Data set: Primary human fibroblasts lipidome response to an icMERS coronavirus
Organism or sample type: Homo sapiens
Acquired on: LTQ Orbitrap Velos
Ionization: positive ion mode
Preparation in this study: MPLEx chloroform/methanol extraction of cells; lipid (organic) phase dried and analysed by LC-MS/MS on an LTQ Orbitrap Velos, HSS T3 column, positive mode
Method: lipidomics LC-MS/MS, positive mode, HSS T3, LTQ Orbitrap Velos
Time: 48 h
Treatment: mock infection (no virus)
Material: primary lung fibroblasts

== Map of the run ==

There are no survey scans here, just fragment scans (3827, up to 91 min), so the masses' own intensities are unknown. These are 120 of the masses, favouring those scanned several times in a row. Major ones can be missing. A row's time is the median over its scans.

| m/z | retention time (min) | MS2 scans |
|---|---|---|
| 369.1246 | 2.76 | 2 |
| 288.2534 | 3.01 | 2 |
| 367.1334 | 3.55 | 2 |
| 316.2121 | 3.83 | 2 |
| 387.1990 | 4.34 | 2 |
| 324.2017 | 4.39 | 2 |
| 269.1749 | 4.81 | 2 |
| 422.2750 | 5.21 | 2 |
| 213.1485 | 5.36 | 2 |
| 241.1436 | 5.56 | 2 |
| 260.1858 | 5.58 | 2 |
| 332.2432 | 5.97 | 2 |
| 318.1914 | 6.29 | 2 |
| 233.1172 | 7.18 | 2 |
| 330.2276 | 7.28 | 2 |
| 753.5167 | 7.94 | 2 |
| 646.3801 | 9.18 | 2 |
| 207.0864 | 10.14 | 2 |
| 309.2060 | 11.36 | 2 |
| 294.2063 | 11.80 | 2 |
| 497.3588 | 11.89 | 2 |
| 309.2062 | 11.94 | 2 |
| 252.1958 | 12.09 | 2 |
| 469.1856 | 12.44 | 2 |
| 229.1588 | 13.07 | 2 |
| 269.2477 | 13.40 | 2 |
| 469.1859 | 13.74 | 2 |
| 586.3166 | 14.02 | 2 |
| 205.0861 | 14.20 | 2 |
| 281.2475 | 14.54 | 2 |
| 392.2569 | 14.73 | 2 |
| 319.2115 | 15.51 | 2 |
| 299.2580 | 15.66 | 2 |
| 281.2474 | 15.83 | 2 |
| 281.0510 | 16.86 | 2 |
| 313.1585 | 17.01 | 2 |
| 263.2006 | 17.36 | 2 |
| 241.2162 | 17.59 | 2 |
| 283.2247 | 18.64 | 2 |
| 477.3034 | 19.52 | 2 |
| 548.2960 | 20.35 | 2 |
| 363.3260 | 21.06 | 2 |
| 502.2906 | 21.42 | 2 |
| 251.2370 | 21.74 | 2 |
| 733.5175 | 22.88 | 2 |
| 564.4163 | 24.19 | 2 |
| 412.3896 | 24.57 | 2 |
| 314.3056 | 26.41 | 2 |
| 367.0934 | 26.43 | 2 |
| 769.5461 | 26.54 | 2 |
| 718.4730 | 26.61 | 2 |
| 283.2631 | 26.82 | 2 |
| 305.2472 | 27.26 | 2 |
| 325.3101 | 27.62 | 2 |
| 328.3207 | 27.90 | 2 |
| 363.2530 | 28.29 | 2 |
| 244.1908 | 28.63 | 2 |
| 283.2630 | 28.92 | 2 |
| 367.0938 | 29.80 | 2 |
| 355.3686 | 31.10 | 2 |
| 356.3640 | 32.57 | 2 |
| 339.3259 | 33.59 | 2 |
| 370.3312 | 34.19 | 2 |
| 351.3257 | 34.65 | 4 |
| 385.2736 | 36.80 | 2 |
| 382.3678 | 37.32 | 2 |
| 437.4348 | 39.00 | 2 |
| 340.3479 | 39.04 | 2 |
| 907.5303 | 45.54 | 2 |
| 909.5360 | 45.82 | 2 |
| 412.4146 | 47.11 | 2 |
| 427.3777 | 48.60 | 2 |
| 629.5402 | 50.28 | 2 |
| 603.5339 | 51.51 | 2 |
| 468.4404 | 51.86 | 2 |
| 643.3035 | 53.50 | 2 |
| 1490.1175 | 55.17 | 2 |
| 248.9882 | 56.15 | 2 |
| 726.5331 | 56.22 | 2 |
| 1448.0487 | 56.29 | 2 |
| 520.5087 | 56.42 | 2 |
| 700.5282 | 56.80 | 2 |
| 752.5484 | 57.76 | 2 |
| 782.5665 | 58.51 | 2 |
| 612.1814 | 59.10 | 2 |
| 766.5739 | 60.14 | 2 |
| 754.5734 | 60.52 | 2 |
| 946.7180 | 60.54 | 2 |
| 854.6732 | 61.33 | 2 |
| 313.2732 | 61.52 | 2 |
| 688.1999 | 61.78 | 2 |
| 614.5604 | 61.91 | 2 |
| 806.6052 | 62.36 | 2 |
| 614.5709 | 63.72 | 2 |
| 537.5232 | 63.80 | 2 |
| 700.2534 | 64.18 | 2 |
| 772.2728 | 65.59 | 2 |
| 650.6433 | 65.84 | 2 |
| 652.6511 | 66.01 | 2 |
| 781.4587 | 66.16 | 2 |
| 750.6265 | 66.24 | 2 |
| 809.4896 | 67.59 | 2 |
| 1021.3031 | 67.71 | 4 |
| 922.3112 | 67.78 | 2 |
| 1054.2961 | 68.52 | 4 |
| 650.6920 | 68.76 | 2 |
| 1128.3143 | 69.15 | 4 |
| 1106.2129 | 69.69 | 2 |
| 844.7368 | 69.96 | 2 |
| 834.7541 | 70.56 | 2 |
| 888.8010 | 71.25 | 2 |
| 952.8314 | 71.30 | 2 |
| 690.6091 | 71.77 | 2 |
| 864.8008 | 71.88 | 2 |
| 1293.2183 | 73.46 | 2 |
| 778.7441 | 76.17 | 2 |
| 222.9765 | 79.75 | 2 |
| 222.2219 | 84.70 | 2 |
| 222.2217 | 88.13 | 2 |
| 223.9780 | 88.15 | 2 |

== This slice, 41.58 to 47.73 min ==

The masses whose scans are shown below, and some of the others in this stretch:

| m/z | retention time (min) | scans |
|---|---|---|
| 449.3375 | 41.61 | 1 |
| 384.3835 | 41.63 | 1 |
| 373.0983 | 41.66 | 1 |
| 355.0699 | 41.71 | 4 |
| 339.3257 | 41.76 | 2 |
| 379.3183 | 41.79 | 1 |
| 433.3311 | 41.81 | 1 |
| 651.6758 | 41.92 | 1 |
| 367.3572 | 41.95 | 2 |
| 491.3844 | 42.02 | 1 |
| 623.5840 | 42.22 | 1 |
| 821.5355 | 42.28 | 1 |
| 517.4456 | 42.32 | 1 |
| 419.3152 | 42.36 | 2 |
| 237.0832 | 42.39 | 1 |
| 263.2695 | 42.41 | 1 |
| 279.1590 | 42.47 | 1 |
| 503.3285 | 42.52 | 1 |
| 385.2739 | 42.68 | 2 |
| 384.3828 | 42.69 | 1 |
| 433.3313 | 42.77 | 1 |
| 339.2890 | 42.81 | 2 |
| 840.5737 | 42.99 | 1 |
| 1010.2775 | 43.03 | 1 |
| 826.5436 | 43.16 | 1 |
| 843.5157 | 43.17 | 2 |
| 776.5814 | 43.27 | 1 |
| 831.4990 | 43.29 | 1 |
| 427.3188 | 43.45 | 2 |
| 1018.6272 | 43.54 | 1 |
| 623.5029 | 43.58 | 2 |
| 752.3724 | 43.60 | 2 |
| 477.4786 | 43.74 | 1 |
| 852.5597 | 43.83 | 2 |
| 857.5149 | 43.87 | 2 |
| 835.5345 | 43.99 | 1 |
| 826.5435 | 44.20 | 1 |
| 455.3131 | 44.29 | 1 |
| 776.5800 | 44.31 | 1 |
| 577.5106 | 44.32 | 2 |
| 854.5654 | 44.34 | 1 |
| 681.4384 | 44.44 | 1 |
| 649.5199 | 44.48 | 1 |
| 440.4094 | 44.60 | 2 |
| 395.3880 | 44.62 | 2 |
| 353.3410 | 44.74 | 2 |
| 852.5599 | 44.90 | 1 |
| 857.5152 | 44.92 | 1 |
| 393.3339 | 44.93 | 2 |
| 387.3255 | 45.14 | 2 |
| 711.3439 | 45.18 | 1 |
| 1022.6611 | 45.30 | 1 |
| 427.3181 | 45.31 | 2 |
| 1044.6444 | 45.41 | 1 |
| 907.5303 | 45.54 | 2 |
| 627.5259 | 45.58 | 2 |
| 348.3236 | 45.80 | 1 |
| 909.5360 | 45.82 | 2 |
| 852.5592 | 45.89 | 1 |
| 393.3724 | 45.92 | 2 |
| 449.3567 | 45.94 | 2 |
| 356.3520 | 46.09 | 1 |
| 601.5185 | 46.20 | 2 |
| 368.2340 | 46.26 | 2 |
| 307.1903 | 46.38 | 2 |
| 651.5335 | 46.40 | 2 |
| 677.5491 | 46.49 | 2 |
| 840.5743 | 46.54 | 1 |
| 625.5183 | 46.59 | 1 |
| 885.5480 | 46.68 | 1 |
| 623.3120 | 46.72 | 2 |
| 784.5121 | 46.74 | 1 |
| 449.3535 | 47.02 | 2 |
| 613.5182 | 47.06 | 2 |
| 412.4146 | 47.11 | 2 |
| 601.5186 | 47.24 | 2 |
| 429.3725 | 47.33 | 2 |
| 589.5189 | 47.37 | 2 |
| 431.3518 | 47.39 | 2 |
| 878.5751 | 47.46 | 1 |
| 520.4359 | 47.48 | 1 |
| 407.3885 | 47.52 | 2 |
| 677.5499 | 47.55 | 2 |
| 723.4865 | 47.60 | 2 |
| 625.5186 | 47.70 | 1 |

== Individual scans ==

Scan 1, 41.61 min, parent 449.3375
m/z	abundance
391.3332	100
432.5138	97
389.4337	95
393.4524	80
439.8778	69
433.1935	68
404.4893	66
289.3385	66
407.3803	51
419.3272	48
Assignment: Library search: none. No formula scored well. Mass differences fit CH2O to 419.3272.

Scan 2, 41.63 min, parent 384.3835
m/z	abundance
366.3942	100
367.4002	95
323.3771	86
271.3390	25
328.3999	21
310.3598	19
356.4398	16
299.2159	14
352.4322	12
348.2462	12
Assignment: Best ion formula, uncertain: C24H50NO2+. Some main peaks are unassigned, so the spectrum may be mixed.

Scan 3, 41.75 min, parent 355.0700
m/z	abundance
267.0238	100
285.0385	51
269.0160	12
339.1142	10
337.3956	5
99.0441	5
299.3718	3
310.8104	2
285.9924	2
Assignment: Likely siloxane background ion. A better scan would help confirm this. Estimated probability 0.93.

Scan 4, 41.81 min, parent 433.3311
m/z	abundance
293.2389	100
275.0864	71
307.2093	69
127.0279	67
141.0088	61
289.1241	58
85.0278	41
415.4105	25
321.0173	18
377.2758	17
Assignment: Best ion formula, uncertain: C27H45O4+. A better scan would help confirm this. Some main peaks are unassigned, so the spectrum may be mixed.

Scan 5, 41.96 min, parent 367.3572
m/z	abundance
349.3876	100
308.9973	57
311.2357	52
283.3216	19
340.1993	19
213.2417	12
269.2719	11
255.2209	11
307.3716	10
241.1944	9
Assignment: Best ion formula, uncertain: C24H47O2+. Some main peaks are unassigned, so the spectrum may be mixed.

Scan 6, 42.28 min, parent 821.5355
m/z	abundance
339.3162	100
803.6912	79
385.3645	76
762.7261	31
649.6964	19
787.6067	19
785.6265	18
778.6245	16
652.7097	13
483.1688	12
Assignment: Best ion formula, uncertain: C46H78O10P+. Another ion of the same compound would help confirm this.

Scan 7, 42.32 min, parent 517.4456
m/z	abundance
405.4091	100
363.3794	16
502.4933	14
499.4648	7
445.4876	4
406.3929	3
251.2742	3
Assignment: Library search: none. Ranked ion formulas (unconfirmed): C30H61O6+, score 0.61. If right, neutral C30H60O6, [M+H]+.

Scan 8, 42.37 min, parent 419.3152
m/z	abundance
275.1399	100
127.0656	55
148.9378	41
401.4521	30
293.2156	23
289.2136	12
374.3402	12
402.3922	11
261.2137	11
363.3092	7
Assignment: Composition C26H43O4+; not identified further. A better scan would help confirm this. Some main peaks are unassigned, so the spectrum may be mixed.

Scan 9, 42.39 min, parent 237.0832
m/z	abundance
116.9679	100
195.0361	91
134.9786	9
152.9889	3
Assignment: Likely inorganic or metal-containing ion. Estimated probability 0.93.

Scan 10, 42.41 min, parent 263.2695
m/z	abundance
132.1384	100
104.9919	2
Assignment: Best ion formula, uncertain: C14H35N2O2+. A better scan would help confirm this. Estimated probability 0.86.
Fragment ions:
  m/z 132.1384 C7H18NO+

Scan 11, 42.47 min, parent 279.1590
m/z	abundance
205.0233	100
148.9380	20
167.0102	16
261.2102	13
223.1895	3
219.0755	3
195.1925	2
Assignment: Composition C16H23O4+; not identified further. A better scan would help confirm this. Some main peaks are unassigned, so the spectrum may be mixed.

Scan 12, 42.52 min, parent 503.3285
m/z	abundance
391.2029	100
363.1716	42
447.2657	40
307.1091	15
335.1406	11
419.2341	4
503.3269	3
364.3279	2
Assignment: Tentatively bis(2,4-ditert-butylphenyl) ethyl phosphate, CCOP(=O)(Oc1ccc(C(C)(C)C)cc1C(C)(C)C)Oc1ccc(C(C)(C)C)cc1C(C)(C)C or a related isomer (C30H47O4P, [M+H]+). Estimated probability 0.51. Likely class: Organic phosphoric acids and derivatives.
Fragment ions:
  m/z 503.3269 precursor
  m/z 447.2657 C26H40O4P+ loss of C4H8
  m/z 419.2341 C24H36O4P+ loss of C6H12
  m/z 391.2029 C22H32O4P+
  m/z 363.1716 C20H28O4P+
  m/z 335.1406 C18H24O4P+
  m/z 307.1091 C16H20O4P+
Structure candidates for C30H47O4P [M+H]+, most likely first:
  bis(2,4-ditert-butylphenyl) ethyl phosphate, CCOP(=O)(Oc1ccc(C(C)(C)C)cc1C(C)(C)C)Oc1ccc(C(C)(C)C)cc1C(C)(C)C, p=0.38
  none of these, p=0.62

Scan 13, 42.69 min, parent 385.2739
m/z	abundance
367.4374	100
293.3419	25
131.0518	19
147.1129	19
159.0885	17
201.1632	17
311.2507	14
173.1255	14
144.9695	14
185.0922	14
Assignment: Composition C25H37O3+; not identified further. A better scan would help confirm this. Some main peaks are unassigned, so the spectrum may be mixed.

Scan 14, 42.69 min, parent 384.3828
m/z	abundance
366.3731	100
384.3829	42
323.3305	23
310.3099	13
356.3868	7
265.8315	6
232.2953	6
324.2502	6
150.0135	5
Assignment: A weak lead: NAE 22:0, C24H49NO2, [M+H]+. Estimated probability 0.50.
Fragment ions:
  m/z 384.3829 precursor
  m/z 366.3731 C24H48NO+ loss of H2O
  m/z 356.3868 C23H50NO+ loss of CO
  m/z 323.3305 C22H43O+ loss of C2H7NO
  m/z 310.3099 C20H40NO+ loss of C4H10O

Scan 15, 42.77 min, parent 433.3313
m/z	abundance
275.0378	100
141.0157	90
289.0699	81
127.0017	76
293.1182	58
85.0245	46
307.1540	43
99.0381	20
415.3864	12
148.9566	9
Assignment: Best ion formula, uncertain: C27H45O4+. A better scan would help confirm this. Some main peaks are unassigned, so the spectrum may be mixed.

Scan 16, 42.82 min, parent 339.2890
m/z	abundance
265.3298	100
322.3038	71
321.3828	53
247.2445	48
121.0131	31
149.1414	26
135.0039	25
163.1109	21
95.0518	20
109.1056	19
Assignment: Best ion formula, uncertain: C21H39O3+.

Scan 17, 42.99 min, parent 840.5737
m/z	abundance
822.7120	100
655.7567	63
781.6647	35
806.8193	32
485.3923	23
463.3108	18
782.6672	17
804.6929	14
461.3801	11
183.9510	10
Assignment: Best ion formula, uncertain: C46H83NO10P+. Some main peaks are unassigned, so the spectrum may be mixed.

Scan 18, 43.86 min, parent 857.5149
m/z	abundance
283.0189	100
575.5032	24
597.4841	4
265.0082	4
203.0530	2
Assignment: Ion C43H79NaO13P+, likely [M+Na]+ of C43H79O13P; structure open. Estimated probability 0.97. Likely class: Glycerophospholipids.
Fragment ions:
  m/z 283.0189 C6H13NaO9P+

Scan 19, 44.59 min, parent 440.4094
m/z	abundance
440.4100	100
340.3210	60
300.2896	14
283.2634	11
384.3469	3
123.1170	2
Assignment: Ion C27H54NO3+, likely [M+H]+ of C27H53NO3; structure open. Estimated probability 0.93.
Fragment ions:
  m/z 440.4100 precursor
  m/z 384.3469 C23H46NO3+ loss of C4H8
  m/z 340.3210 C21H42NO2+
  m/z 300.2896 C18H38NO2+
  m/z 283.2634 C18H35O2+
Structure candidates for C27H53NO3 [M+H]+, most likely first:
  CCCCCCCCCCCCCCCC(=O)OCCN1C(C)(C)CC(O)CC1(C)C (in silico), p=0.20
  none of these, p=0.80

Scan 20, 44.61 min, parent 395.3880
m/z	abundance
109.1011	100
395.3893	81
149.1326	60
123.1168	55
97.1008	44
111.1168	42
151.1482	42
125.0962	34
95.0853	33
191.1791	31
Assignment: Composition C26H51O2+; not identified further. Estimated probability 0.96.
Fragment ions:
  m/z 395.3893 precursor
  m/z 191.1791 C14H23+
  m/z 151.1482 C11H19+
  m/z 149.1326 C11H17+
  m/z 125.0962 C8H13O+
  m/z 123.1168 C9H15+
  m/z 111.1168 C8H15+
  m/z 109.1011 C8H13+
  m/z 97.1008 C7H13+
  m/z 95.0853 C7H11+

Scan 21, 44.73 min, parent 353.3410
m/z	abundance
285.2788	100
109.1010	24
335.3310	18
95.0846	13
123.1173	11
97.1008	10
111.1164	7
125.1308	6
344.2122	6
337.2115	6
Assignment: Ion C23H45O2+, likely [M+H]+ of C23H44O2; structure open. Estimated probability 0.86.
Fragment ions:
  m/z 335.3310 C23H43O+ loss of H2O
  m/z 285.2788 C18H37O2+ loss of C5H8
  m/z 123.1173 C9H15+
  m/z 111.1164 C8H15+
  m/z 109.1010 C8H13+
  m/z 97.1008 C7H13+
  m/z 95.0846 C7H11+

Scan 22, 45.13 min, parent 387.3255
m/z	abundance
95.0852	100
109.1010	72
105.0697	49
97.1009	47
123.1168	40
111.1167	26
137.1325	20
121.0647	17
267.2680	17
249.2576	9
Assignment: Composition C26H43O2+; not identified further. Estimated probability 0.99.
Fragment ions:
  m/z 267.2680 C18H35O+
  m/z 249.2576 C18H33+
  m/z 137.1325 C10H17+
  m/z 123.1168 C9H15+
  m/z 121.0647 C8H9O+
  m/z 111.1167 C8H15+
  m/z 109.1010 C8H13+
  m/z 105.0697 C8H9+
  m/z 97.1009 C7H13+
  m/z 95.0852 C7H11+

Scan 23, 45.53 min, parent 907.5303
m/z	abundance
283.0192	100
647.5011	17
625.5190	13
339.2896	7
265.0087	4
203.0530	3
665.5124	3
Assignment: Ion C47H81NaO13P+, likely [M+Na]+ of C47H81O13P; structure open. Estimated probability 0.98. Likely class: Glycerophospholipids.
Fragment ions:
  m/z 339.2896 C21H39O3+
  m/z 283.0192 C6H13NaO9P+
  m/z 265.0087 C6H11NaO8P+

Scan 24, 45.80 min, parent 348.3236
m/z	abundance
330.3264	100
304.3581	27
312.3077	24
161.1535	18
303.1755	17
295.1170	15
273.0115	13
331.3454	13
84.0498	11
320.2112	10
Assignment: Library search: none. No formula scored well. Small ions: 161.1535 C9H21O2+.

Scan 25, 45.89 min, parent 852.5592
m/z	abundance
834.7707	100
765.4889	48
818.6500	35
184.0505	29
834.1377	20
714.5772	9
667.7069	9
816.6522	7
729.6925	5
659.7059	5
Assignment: Best ion formula, uncertain: C43H83NO13P+. Some main peaks are unassigned, so the spectrum may be mixed.

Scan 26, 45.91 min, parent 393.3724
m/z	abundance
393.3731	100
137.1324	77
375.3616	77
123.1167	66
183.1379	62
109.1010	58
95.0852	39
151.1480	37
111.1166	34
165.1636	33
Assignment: Best ion formula, uncertain: C26H49O2+. Estimated probability 0.82.
Fragment ions:
  m/z 393.3731 precursor
  m/z 375.3616 C26H47O+ loss of H2O
  m/z 183.1379 C11H19O2+
  m/z 165.1636 C12H21+
  m/z 151.1480 C11H19+
  m/z 137.1324 C10H17+
  m/z 123.1167 C9H15+
  m/z 111.1166 C8H15+
  m/z 109.1010 C8H13+
  m/z 95.0852 C7H11+

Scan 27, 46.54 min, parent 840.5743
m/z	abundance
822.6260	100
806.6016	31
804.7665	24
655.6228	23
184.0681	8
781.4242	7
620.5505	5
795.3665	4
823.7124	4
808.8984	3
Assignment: Best ion formula, uncertain: C46H83NO10P+. Some main peaks are unassigned, so the spectrum may be mixed.

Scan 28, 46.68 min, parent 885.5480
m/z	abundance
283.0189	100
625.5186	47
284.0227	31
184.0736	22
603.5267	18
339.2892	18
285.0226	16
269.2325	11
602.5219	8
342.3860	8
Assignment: Best ion formula, uncertain: C47H82O13P+.

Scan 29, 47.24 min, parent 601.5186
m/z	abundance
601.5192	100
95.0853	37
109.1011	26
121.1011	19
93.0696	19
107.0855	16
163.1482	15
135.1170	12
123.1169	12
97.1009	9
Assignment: Ion C39H69O4+, likely [M+H-H2O]+ of C39H70O5; structure open. Estimated probability 0.96. Likely class: Glycerolipids.
Fragment ions:
  m/z 601.5192 precursor
  m/z 163.1482 C12H19+
  m/z 135.1170 C10H15+
  m/z 123.1169 C9H15+
  m/z 121.1011 C9H13+
  m/z 109.1011 C8H13+
  m/z 107.0855 C8H11+
  m/z 97.1009 C7H13+
  m/z 95.0853 C7H11+
  m/z 93.0696 C7H9+

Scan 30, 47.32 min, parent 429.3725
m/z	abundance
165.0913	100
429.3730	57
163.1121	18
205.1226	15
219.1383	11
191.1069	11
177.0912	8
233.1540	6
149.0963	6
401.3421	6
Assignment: Composition C29H49O2+; not identified further. Estimated probability 0.99. Likely class: Prenol lipids.
Fragment ions:
  m/z 429.3730 precursor
  m/z 401.3421 C27H45O2+ loss of C2H4
  m/z 233.1540 C15H21O2+
  m/z 219.1383 C14H19O2+
  m/z 205.1226 C13H17O2+
  m/z 191.1069 C12H15O2+
  m/z 177.0912 C11H13O2+
  m/z 165.0913 C10H13O2+
  m/z 163.1121 C11H15O+
  m/z 149.0963 C10H13O+

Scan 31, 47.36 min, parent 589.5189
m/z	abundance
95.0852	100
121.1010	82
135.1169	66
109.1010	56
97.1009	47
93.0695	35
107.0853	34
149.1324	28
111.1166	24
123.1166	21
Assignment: Ion C38H69O4+, likely [M+H-H2O]+ of C38H70O5; structure open. Estimated probability 0.94. Likely class: Glycerolipids.
Fragment ions:
  m/z 149.1324 C11H17+
  m/z 135.1169 C10H15+
  m/z 123.1166 C9H15+
  m/z 121.1010 C9H13+
  m/z 111.1166 C8H15+
  m/z 109.1010 C8H13+
  m/z 107.0853 C8H11+
  m/z 97.1009 C7H13+
  m/z 95.0852 C7H11+
  m/z 93.0695 C7H9+

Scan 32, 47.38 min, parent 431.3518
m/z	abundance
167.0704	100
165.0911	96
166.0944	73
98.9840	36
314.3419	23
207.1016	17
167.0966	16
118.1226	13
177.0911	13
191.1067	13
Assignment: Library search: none. No formula scored well. Small ions: 118.1226 C6H16NO+.

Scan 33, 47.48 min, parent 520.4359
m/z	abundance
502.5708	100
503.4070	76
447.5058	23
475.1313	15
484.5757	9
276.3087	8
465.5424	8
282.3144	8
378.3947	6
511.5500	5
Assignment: Best ion formula, uncertain: C32H58NO4+.

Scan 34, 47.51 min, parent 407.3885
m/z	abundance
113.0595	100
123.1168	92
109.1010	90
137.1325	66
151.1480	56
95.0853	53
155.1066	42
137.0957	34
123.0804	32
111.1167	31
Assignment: Composition C27H51O2+; not identified further. Estimated probability 0.94.
Fragment ions:
  m/z 155.1066 C9H15O2+
  m/z 151.1480 C11H19+
  m/z 137.1325 C10H17+
  m/z 137.0957 C9H13O+
  m/z 123.1168 C9H15+
  m/z 123.0804 C8H11O+
  m/z 113.0595 C6H9O2+
  m/z 111.1167 C8H15+
  m/z 109.1010 C8H13+
  m/z 95.0853 C7H11+

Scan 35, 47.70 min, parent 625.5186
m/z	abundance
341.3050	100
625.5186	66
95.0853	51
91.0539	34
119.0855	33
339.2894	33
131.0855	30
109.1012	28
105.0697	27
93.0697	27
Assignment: Ion C41H69O4+, likely [M+H-H2O]+ of C41H70O5; structure open. Estimated probability 0.95. Likely class: Glycerolipids.
Fragment ions:
  m/z 625.5186 precursor
  m/z 341.3050 C21H41O3+
  m/z 339.2894 C21H39O3+
  m/z 131.0855 C10H11+
  m/z 119.0855 C9H11+
  m/z 109.1012 C8H13+
  m/z 105.0697 C8H9+
  m/z 95.0853 C7H11+
  m/z 93.0697 C7H9+
  m/z 91.0539 C7H7+

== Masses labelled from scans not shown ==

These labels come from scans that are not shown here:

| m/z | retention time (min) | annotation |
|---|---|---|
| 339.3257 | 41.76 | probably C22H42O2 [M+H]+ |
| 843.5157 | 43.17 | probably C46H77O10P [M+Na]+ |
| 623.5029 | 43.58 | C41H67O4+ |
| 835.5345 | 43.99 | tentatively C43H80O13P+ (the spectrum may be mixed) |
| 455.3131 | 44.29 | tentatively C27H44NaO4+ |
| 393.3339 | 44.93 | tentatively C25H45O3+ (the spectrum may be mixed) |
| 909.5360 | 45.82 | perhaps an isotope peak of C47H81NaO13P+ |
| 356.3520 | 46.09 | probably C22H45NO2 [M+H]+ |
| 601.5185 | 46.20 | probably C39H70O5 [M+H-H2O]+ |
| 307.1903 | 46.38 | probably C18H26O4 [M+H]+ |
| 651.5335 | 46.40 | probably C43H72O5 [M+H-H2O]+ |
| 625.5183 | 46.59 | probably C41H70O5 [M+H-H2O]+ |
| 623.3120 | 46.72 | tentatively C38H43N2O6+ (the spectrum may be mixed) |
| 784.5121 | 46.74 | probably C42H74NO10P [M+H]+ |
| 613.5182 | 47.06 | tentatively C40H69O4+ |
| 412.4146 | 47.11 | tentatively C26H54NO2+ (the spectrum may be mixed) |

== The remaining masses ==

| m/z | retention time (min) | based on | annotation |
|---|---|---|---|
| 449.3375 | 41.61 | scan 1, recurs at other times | unassigned (perhaps background, or a peak's tail) |
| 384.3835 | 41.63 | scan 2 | tentatively C24H50NO2+ (the spectrum may be mixed) |
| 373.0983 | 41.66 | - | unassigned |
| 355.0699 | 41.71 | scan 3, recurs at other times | probably a siloxane background ion (perhaps background, or a peak's tail) |
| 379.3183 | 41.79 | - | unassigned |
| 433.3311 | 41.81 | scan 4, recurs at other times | tentatively C27H45O4+ (the spectrum may be mixed) (perhaps background, or a peak's tail) |
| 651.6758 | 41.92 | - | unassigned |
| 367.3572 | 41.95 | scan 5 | tentatively C24H47O2+ (the spectrum may be mixed) |
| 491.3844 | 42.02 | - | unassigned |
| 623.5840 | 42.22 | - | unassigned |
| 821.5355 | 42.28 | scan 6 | tentatively C46H78O10P+ |
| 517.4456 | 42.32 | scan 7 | unassigned |
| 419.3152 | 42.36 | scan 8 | probably C26H43O4+ (the spectrum may be mixed) |
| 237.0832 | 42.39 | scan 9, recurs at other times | probably an inorganic or metal-containing ion (perhaps background, or a peak's tail) |
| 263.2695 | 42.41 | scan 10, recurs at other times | tentatively C14H35N2O2+ (perhaps background, or a peak's tail) |
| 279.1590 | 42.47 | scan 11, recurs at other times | probably C16H23O4+ (the spectrum may be mixed) (perhaps background, or a peak's tail) |
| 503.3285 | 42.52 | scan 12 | tentatively bis(2,4-ditert-butylphenyl) ethyl phosphate or an isomer, C30H47O4P [M+H]+, usually a lab contaminant |
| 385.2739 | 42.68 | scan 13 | probably C25H37O3+ (the spectrum may be mixed) |
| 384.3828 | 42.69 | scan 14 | tentatively NAE 22:0, C24H49NO2 [M+H]+ |
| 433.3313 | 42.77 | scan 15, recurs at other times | tentatively C27H45O4+ (the spectrum may be mixed) (perhaps background, or a peak's tail) |
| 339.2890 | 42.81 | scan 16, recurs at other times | tentatively C21H39O3+ (perhaps background, or a peak's tail) |
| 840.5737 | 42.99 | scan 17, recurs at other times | tentatively C46H83NO10P+ (the spectrum may be mixed) (perhaps background, or a peak's tail) |
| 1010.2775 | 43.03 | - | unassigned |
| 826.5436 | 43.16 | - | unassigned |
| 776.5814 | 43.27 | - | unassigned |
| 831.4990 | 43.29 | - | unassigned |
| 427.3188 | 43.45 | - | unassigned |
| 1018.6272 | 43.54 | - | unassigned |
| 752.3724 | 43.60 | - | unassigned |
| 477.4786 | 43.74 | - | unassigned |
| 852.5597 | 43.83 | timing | probably [M+NH4]+ of the molecule that gives 857.5149 (C43H79O13P) |
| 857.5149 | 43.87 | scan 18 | probably C43H79O13P [M+Na]+ |
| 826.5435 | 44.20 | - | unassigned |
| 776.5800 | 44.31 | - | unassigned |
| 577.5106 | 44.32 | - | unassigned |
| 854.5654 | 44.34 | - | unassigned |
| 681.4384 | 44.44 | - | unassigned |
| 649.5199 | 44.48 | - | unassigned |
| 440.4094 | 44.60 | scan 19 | probably C27H53NO3 [M+H]+ |
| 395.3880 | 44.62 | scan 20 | C26H51O2+ |
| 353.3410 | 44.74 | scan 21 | probably C23H44O2 [M+H]+ |
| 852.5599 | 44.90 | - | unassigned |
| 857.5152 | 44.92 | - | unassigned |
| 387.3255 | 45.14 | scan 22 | C26H43O2+ |
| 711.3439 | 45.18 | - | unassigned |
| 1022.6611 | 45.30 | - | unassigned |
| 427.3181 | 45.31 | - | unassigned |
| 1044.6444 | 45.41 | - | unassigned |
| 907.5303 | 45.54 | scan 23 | probably C47H81O13P [M+Na]+ |
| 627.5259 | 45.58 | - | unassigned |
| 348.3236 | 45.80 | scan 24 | unassigned |
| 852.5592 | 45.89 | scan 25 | tentatively C43H83NO13P+ (the spectrum may be mixed) |
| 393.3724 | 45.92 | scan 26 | tentatively C26H49O2+ |
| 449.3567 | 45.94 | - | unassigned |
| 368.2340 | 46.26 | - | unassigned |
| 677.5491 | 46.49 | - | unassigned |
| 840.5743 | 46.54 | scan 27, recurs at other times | tentatively C46H83NO10P+ (the spectrum may be mixed) (perhaps background, or a peak's tail) |
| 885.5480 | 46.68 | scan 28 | tentatively C47H82O13P+ |
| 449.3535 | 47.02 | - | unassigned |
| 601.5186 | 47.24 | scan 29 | probably C39H70O5 [M+H-H2O]+ |
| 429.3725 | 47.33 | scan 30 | C29H49O2+ |
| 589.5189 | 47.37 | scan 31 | probably C38H70O5 [M+H-H2O]+ |
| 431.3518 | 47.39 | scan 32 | unassigned |
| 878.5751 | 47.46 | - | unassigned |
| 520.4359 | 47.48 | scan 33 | tentatively C32H58NO4+ |
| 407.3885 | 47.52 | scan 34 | C27H51O2+ |
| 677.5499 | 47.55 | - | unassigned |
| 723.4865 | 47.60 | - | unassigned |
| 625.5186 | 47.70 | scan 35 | probably C41H70O5 [M+H-H2O]+ |

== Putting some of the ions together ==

- At 43.87 min, 2 masses probably come from one molecule, C43H79O13P: 857.5149 [M+Na]+ and 852.5597 [M+NH4]+.